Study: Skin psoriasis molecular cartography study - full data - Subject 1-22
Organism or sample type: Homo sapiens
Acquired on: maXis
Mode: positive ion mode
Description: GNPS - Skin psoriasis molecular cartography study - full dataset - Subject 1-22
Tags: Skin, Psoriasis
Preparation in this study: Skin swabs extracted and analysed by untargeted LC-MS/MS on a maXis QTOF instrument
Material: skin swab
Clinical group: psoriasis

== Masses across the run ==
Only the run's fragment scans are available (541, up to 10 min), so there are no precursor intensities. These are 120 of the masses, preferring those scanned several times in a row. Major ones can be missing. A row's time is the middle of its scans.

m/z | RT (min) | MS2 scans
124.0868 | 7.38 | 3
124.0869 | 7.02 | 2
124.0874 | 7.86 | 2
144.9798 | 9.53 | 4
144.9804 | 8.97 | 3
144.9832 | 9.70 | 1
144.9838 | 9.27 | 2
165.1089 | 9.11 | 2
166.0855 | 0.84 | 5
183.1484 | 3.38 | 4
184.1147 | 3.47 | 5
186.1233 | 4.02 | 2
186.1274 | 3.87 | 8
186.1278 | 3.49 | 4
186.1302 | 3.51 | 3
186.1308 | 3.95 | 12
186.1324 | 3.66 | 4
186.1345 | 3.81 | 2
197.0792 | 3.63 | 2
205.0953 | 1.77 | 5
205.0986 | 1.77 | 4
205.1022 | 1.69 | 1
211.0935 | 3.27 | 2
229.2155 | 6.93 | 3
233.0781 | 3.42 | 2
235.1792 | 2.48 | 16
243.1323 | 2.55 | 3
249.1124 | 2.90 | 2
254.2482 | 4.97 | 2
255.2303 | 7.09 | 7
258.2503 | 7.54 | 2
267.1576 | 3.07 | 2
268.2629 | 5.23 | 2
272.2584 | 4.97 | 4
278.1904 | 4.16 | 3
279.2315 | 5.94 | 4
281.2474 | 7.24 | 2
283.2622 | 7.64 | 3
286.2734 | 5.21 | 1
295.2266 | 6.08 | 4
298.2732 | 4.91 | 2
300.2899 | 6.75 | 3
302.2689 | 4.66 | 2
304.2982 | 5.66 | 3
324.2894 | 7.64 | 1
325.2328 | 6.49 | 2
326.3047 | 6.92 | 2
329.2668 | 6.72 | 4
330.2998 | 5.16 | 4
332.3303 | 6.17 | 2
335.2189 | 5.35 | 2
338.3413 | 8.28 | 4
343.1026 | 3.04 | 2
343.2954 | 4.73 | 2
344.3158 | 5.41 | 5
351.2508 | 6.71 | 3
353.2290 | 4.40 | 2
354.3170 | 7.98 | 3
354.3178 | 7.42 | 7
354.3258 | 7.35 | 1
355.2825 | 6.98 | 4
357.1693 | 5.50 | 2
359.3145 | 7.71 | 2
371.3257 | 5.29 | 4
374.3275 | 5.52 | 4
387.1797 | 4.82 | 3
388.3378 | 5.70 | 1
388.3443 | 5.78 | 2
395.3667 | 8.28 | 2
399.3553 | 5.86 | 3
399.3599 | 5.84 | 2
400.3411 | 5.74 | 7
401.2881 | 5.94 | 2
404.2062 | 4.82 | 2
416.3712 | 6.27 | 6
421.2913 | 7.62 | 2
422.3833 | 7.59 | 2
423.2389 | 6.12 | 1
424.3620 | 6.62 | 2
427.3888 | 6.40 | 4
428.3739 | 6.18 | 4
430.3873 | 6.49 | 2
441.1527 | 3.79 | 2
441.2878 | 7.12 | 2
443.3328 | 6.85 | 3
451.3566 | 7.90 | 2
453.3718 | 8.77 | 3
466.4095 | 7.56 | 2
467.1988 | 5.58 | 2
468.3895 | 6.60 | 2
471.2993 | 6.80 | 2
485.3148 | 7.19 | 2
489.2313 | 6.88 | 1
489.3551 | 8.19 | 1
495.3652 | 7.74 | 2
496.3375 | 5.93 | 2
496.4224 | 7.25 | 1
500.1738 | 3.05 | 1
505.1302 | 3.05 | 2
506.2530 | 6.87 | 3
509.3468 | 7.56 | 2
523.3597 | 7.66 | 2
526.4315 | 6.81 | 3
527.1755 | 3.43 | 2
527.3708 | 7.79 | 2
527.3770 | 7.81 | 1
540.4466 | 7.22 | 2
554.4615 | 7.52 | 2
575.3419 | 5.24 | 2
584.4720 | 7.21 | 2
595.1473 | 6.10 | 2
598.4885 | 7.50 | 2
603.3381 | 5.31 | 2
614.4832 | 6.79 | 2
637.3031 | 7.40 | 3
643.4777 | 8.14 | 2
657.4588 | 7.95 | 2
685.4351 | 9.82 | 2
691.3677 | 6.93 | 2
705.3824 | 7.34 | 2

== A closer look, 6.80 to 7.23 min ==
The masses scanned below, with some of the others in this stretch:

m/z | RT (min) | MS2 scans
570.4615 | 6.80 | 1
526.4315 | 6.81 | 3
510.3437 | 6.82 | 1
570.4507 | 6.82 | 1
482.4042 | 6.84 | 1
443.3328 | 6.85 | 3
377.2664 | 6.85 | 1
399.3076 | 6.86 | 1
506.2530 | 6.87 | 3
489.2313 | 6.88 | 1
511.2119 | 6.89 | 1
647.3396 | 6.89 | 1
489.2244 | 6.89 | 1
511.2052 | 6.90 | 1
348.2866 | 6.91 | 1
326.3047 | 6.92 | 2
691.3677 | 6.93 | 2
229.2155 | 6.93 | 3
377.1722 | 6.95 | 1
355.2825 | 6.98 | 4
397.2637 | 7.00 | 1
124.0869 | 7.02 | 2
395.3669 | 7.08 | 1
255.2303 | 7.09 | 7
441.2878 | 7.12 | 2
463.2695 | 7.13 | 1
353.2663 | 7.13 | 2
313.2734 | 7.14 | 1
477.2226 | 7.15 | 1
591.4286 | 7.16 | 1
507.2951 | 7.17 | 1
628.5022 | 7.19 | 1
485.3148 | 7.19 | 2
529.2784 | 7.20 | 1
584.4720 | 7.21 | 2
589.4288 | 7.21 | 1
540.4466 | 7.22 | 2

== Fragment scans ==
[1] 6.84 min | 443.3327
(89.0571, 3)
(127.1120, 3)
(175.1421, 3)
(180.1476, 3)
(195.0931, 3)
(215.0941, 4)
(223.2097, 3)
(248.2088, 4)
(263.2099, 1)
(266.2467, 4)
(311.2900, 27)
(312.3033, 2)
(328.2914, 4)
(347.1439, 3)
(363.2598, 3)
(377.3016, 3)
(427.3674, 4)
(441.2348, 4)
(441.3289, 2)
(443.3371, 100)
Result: Best ion formula, uncertain: C25H47O6+. This scan alone may not settle the call.

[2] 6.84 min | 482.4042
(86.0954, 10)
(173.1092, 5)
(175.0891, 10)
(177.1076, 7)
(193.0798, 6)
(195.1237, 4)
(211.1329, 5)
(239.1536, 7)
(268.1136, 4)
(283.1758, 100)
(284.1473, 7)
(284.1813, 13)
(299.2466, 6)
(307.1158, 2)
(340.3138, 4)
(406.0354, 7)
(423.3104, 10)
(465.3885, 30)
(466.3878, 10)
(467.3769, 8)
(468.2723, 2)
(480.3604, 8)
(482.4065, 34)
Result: Likely formula C25H52O7 ([M+NH4]+, ion C25H56NO7+). Likely class: Organooxygen compounds. This scan alone may not settle the call.
Assigned peaks:
  211.1329 = C12H19O3+
  283.1758 = C12H27O7+
  482.4065 = precursor
Structure candidates for C25H52O7 [M+NH4]+, most likely first:
  CCCCCCCCCCCCCOCCOCCOCCOCCOCCOCCO (0.18)
  CCCCCCCCCCCC(C)OCCOCCOCCOCCOCCOCCO (in silico) (0.08)
  none of these (0.74)

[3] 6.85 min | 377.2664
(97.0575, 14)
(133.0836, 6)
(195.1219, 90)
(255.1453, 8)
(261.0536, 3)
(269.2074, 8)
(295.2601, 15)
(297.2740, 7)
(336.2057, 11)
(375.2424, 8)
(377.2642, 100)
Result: Ion formula C21H38NaO4+; adduct and structure open. This ion alone may not settle the call.

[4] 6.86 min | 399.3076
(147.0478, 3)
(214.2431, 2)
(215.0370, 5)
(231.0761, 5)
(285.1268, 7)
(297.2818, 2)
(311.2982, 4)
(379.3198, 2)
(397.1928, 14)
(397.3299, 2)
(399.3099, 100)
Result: Best ion formula, uncertain: C21H44NaO5+. This ion alone may not settle the call.

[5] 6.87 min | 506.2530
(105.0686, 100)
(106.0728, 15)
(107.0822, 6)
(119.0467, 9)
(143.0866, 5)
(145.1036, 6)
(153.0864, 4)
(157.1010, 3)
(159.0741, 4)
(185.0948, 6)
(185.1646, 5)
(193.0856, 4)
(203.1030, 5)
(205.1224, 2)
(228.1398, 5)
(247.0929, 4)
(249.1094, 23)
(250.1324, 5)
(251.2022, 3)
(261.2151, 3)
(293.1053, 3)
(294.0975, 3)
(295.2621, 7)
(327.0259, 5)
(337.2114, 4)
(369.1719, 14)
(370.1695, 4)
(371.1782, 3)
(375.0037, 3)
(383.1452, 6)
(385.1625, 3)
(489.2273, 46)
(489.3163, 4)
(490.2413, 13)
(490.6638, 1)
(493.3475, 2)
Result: Neutral losses: NH3 to 489.2273. By mass alone: 143.0866 C11H11+. Ranked ion formulas (unconfirmed): C22H40N3O8S+ 0.44.

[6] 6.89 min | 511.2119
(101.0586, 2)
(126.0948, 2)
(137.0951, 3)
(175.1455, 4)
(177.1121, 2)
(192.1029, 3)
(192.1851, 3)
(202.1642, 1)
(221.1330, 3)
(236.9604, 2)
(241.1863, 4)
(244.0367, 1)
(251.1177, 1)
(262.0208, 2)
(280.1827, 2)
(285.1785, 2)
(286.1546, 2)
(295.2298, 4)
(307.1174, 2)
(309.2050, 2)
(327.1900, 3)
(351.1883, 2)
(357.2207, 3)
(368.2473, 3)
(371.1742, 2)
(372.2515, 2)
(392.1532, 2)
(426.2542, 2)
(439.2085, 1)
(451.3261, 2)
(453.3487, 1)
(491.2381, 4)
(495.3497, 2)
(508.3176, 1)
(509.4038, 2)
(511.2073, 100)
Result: Best ion formula, uncertain: C30H32NaO6+. This ion alone may not settle the call.

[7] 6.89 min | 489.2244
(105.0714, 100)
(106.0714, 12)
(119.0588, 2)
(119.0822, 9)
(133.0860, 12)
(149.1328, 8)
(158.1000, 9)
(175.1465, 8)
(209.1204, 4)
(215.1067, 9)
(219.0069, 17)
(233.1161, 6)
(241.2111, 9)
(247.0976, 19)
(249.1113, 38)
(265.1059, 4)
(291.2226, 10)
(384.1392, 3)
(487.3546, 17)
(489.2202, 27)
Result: Best ion formula, uncertain: C30H33O6+. This ion alone may not settle the call.

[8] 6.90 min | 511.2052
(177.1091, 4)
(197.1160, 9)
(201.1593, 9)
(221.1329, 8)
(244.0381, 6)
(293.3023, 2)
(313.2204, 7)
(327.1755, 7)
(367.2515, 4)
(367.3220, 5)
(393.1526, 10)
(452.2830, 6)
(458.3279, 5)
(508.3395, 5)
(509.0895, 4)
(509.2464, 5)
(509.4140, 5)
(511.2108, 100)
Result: Best ion formula, uncertain: C30H32NaO6+. This ion alone may not settle the call.

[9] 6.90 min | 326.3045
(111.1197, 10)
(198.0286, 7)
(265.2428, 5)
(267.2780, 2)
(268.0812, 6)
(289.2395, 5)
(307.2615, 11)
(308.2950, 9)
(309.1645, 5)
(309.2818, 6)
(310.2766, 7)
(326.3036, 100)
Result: Ion formula C20H40NO2+; adduct and structure open.

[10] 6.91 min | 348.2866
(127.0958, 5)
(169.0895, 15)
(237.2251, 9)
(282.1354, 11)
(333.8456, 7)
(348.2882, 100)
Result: Best ion formula, uncertain: C22H38NO2+. This scan alone may not settle the call.

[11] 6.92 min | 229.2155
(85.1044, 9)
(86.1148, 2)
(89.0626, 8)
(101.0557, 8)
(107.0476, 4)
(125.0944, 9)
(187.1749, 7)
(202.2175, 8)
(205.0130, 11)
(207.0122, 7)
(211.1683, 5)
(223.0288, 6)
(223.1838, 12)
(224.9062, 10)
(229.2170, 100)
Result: Best ion formula, uncertain: C14H29O2+.

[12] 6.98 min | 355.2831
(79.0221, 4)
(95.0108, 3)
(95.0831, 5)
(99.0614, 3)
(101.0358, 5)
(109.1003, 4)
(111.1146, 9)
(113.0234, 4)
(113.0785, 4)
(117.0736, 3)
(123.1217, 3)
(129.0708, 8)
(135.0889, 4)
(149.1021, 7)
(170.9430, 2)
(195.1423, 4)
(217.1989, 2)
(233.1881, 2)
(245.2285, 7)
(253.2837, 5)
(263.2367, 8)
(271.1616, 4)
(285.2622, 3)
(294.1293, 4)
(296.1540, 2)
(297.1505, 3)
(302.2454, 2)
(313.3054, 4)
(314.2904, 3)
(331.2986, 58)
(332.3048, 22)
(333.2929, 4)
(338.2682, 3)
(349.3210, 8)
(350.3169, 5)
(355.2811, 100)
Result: Best ion formula, uncertain: C21H39O4+.

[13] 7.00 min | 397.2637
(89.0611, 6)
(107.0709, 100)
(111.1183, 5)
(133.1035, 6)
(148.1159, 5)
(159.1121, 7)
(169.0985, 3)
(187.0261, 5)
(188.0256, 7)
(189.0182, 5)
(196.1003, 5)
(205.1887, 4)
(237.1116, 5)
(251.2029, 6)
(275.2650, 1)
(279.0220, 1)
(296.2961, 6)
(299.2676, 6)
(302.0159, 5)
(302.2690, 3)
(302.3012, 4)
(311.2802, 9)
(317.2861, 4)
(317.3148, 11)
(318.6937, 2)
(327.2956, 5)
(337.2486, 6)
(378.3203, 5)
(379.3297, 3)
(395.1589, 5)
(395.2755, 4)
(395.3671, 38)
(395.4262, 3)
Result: [M+H]+ of C19H40O6S; a weak lead is 2-(2-pentadecoxyethoxy)ethyl hydrogen sulfate, CCCCCCCCCCCCCCCOCCOCCOS(=O)(=O)O or something close to it. This scan alone may not settle the call.
Assigned peaks:
  107.0709 = C4H11O3+
  133.1035 = C7H17S+
  187.0261 = C4H11O6S+

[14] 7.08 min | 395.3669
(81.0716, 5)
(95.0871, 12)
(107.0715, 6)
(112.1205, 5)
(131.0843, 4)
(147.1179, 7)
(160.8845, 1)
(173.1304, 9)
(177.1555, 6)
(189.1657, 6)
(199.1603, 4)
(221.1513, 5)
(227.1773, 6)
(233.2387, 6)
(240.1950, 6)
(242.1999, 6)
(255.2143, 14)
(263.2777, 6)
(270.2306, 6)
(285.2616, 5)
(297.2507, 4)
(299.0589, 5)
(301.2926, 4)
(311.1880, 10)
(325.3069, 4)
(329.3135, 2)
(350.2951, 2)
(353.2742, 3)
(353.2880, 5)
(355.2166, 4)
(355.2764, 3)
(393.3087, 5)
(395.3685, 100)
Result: Ion formula C29H47+; adduct and structure open. This scan alone may not settle the call.

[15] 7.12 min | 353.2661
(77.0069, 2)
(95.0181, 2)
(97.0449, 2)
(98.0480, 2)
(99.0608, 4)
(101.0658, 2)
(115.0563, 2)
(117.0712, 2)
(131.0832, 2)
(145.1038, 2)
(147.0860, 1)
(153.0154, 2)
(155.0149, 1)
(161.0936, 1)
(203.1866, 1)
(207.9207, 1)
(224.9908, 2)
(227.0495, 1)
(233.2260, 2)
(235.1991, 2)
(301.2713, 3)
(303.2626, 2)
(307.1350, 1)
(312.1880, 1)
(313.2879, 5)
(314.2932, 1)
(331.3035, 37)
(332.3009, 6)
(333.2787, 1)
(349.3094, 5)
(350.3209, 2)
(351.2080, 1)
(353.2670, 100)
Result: Ion formula C19H38NaO4+; adduct and structure open. This ion alone may not settle the call.

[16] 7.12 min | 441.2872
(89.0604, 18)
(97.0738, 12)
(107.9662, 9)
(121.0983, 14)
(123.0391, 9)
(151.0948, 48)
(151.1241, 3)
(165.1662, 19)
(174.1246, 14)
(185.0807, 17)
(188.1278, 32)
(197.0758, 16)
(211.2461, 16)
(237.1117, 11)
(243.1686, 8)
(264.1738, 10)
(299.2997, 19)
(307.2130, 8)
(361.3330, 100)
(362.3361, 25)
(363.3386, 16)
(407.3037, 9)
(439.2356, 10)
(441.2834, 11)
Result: [M+H]+ of C21H44O7S; a weak lead is 2-[2-(2-pentadecoxyethoxy)ethoxy]ethyl hydrogen sulfate, CCCCCCCCCCCCCCCOCCOCCOCCOS(=O)(=O)O or something close to it.

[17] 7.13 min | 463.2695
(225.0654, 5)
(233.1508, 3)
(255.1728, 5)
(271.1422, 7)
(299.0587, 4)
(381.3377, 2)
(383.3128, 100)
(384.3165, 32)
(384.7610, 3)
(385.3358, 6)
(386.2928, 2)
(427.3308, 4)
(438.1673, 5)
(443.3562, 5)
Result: Comes out with scan 16, and the two masses fit one molecule, C21H44O7S, as [M+H]+ there and [M+Na]+ here. That would make the ion C21H44NaO7S+.
Assigned peaks:
  383.3128 = C21H44NaO4+
Structure candidates for C21H44O7S [M+Na]+, most likely first:
  2-[2-(2-pentadecoxyethoxy)ethoxy]ethyl hydrogen sulfate, CCCCCCCCCCCCCCCOCCOCCOCCOS(=O)(=O)O (0.33)
  none of these (0.67)

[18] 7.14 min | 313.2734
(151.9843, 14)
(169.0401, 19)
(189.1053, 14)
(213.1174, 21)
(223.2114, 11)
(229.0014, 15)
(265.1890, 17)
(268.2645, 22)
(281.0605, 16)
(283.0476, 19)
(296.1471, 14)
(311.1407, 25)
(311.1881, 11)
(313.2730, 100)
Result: Best ion formula, uncertain: C19H37O3+. This scan alone may not settle the call. Some main peaks are unassigned, so the spectrum may be mixed.

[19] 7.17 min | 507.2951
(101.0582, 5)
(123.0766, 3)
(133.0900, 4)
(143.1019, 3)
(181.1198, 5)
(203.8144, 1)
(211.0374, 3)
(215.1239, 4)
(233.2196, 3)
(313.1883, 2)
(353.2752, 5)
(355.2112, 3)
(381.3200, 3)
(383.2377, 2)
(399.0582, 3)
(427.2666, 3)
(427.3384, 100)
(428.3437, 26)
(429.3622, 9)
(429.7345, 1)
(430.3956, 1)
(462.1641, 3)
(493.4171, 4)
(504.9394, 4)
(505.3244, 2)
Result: [M+Na]+ of C23H48O8S; a weak lead is CCCCCCCCCCCCCCCOCCOCCOCCOCCOS(=O)(=O)O or something close to it. Likely class: Organic sulfuric acids and derivatives. This ion alone may not settle the call.
Assigned peaks:
  181.1198 = C9H18NaO2+
  427.3384 = C23H48NaO5+

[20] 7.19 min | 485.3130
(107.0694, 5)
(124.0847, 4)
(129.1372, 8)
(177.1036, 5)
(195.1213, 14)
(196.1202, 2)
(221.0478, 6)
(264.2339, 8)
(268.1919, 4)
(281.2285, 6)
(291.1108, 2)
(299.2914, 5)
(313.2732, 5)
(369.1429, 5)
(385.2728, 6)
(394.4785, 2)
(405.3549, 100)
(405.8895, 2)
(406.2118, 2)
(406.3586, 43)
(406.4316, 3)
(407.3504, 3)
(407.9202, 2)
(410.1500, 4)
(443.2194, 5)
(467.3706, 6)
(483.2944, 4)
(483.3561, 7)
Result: Appears at about the same time as scan 19, and the two masses fit one molecule, C23H48O8S, as [M+Na]+ there and [M+H]+ here. [M+H]+ of C23H48O8S; a weak lead is CCCCCCCCCCCCCCCOCCOCCOCCOCCOS(=O)(=O)O or something close to it. Likely class: Organic sulfuric acids and derivatives. This ion alone may not settle the call.
Assigned peaks:
  107.0694 = C4H11O3+
  221.0478 = C8H13O5S+
  313.2732 = C19H37O3+
  405.3549 = C23H49O5+

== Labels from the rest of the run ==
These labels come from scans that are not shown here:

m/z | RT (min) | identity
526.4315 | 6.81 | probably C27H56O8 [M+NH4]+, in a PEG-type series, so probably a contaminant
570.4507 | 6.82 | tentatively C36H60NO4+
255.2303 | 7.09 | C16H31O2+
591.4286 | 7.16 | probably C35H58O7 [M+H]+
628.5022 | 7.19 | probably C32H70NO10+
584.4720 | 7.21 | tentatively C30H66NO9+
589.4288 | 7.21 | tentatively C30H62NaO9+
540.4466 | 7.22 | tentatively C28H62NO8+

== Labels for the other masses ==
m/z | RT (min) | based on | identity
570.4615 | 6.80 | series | likely a PEG-type polymer or detergent, in a series 44.026 Da apart in neutral mass
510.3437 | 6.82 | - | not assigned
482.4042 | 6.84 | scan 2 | probably C25H52O7 [M+NH4]+, in a PEG-type series, so probably a contaminant
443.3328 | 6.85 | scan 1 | tentatively C25H47O6+
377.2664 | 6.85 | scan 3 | probably C21H38NaO4+
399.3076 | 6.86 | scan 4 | tentatively C21H44NaO5+
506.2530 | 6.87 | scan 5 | not assigned
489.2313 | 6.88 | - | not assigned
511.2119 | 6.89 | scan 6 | tentatively C30H32NaO6+
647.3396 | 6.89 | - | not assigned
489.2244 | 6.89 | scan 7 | tentatively C30H33O6+
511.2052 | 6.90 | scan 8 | tentatively C30H32NaO6+
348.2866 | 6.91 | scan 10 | tentatively C22H38NO2+
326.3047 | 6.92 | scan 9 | probably C20H40NO2+
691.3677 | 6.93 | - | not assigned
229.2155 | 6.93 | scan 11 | tentatively C14H29O2+
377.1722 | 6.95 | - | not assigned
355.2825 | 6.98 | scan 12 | tentatively C21H39O4+
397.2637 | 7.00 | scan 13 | tentatively 2-(2-pentadecoxyethoxy)ethyl hydrogen sulfate or an isomer, C19H40O6S [M+H]+, usually a lab contaminant
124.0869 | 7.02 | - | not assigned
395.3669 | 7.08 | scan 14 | probably C29H47+
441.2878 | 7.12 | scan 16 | tentatively 2-[2-(2-pentadecoxyethoxy)ethoxy]ethyl hydrogen sulfate or an isomer, C21H44O7S [M+H]+, usually a lab contaminant
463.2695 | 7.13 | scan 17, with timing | probably [M+Na]+ of the molecule that gives 441.2878 (C21H44O7S), usually a lab contaminant
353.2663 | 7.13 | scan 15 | probably C19H38NaO4+
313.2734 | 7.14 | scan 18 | tentatively C19H37O3+ (the spectrum may be mixed)
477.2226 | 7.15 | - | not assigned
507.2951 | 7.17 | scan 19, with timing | probably [M+Na]+ of the molecule that gives 485.3148 (tentatively CCCCCCCCCCCCCCCOCCOCCOCCOCCOS(=O)(=O)O or an isomer), usually a lab contaminant
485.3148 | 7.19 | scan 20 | tentatively CCCCCCCCCCCCCCCOCCOCCOCCOCCOS(=O)(=O)O or an isomer, C23H48O8S [M+H]+, usually a lab contaminant
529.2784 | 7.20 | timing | probably [M+2Na-H]+ of the molecule that gives 485.3148 (tentatively CCCCCCCCCCCCCCCOCCOCCOCCOCCOS(=O)(=O)O or an isomer), usually a lab contaminant

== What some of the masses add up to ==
- At 7.12 min, 2 masses probably come from one molecule, tentatively 2-[2-(2-pentadecoxyethoxy)ethoxy]ethyl hydrogen sulfate or an isomer (C21H44O7S), usually a lab contaminant: 441.2878 [M+H]+ and 463.2695 [M+Na]+.
- At 7.19 min, 3 masses probably come from one molecule, tentatively CCCCCCCCCCCCCCCOCCOCCOCCOCCOS(=O)(=O)O or an isomer (C23H48O8S), usually a lab contaminant: 485.3148 [M+H]+, 507.2951 [M+Na]+ and 529.2784 [M+2Na-H]+.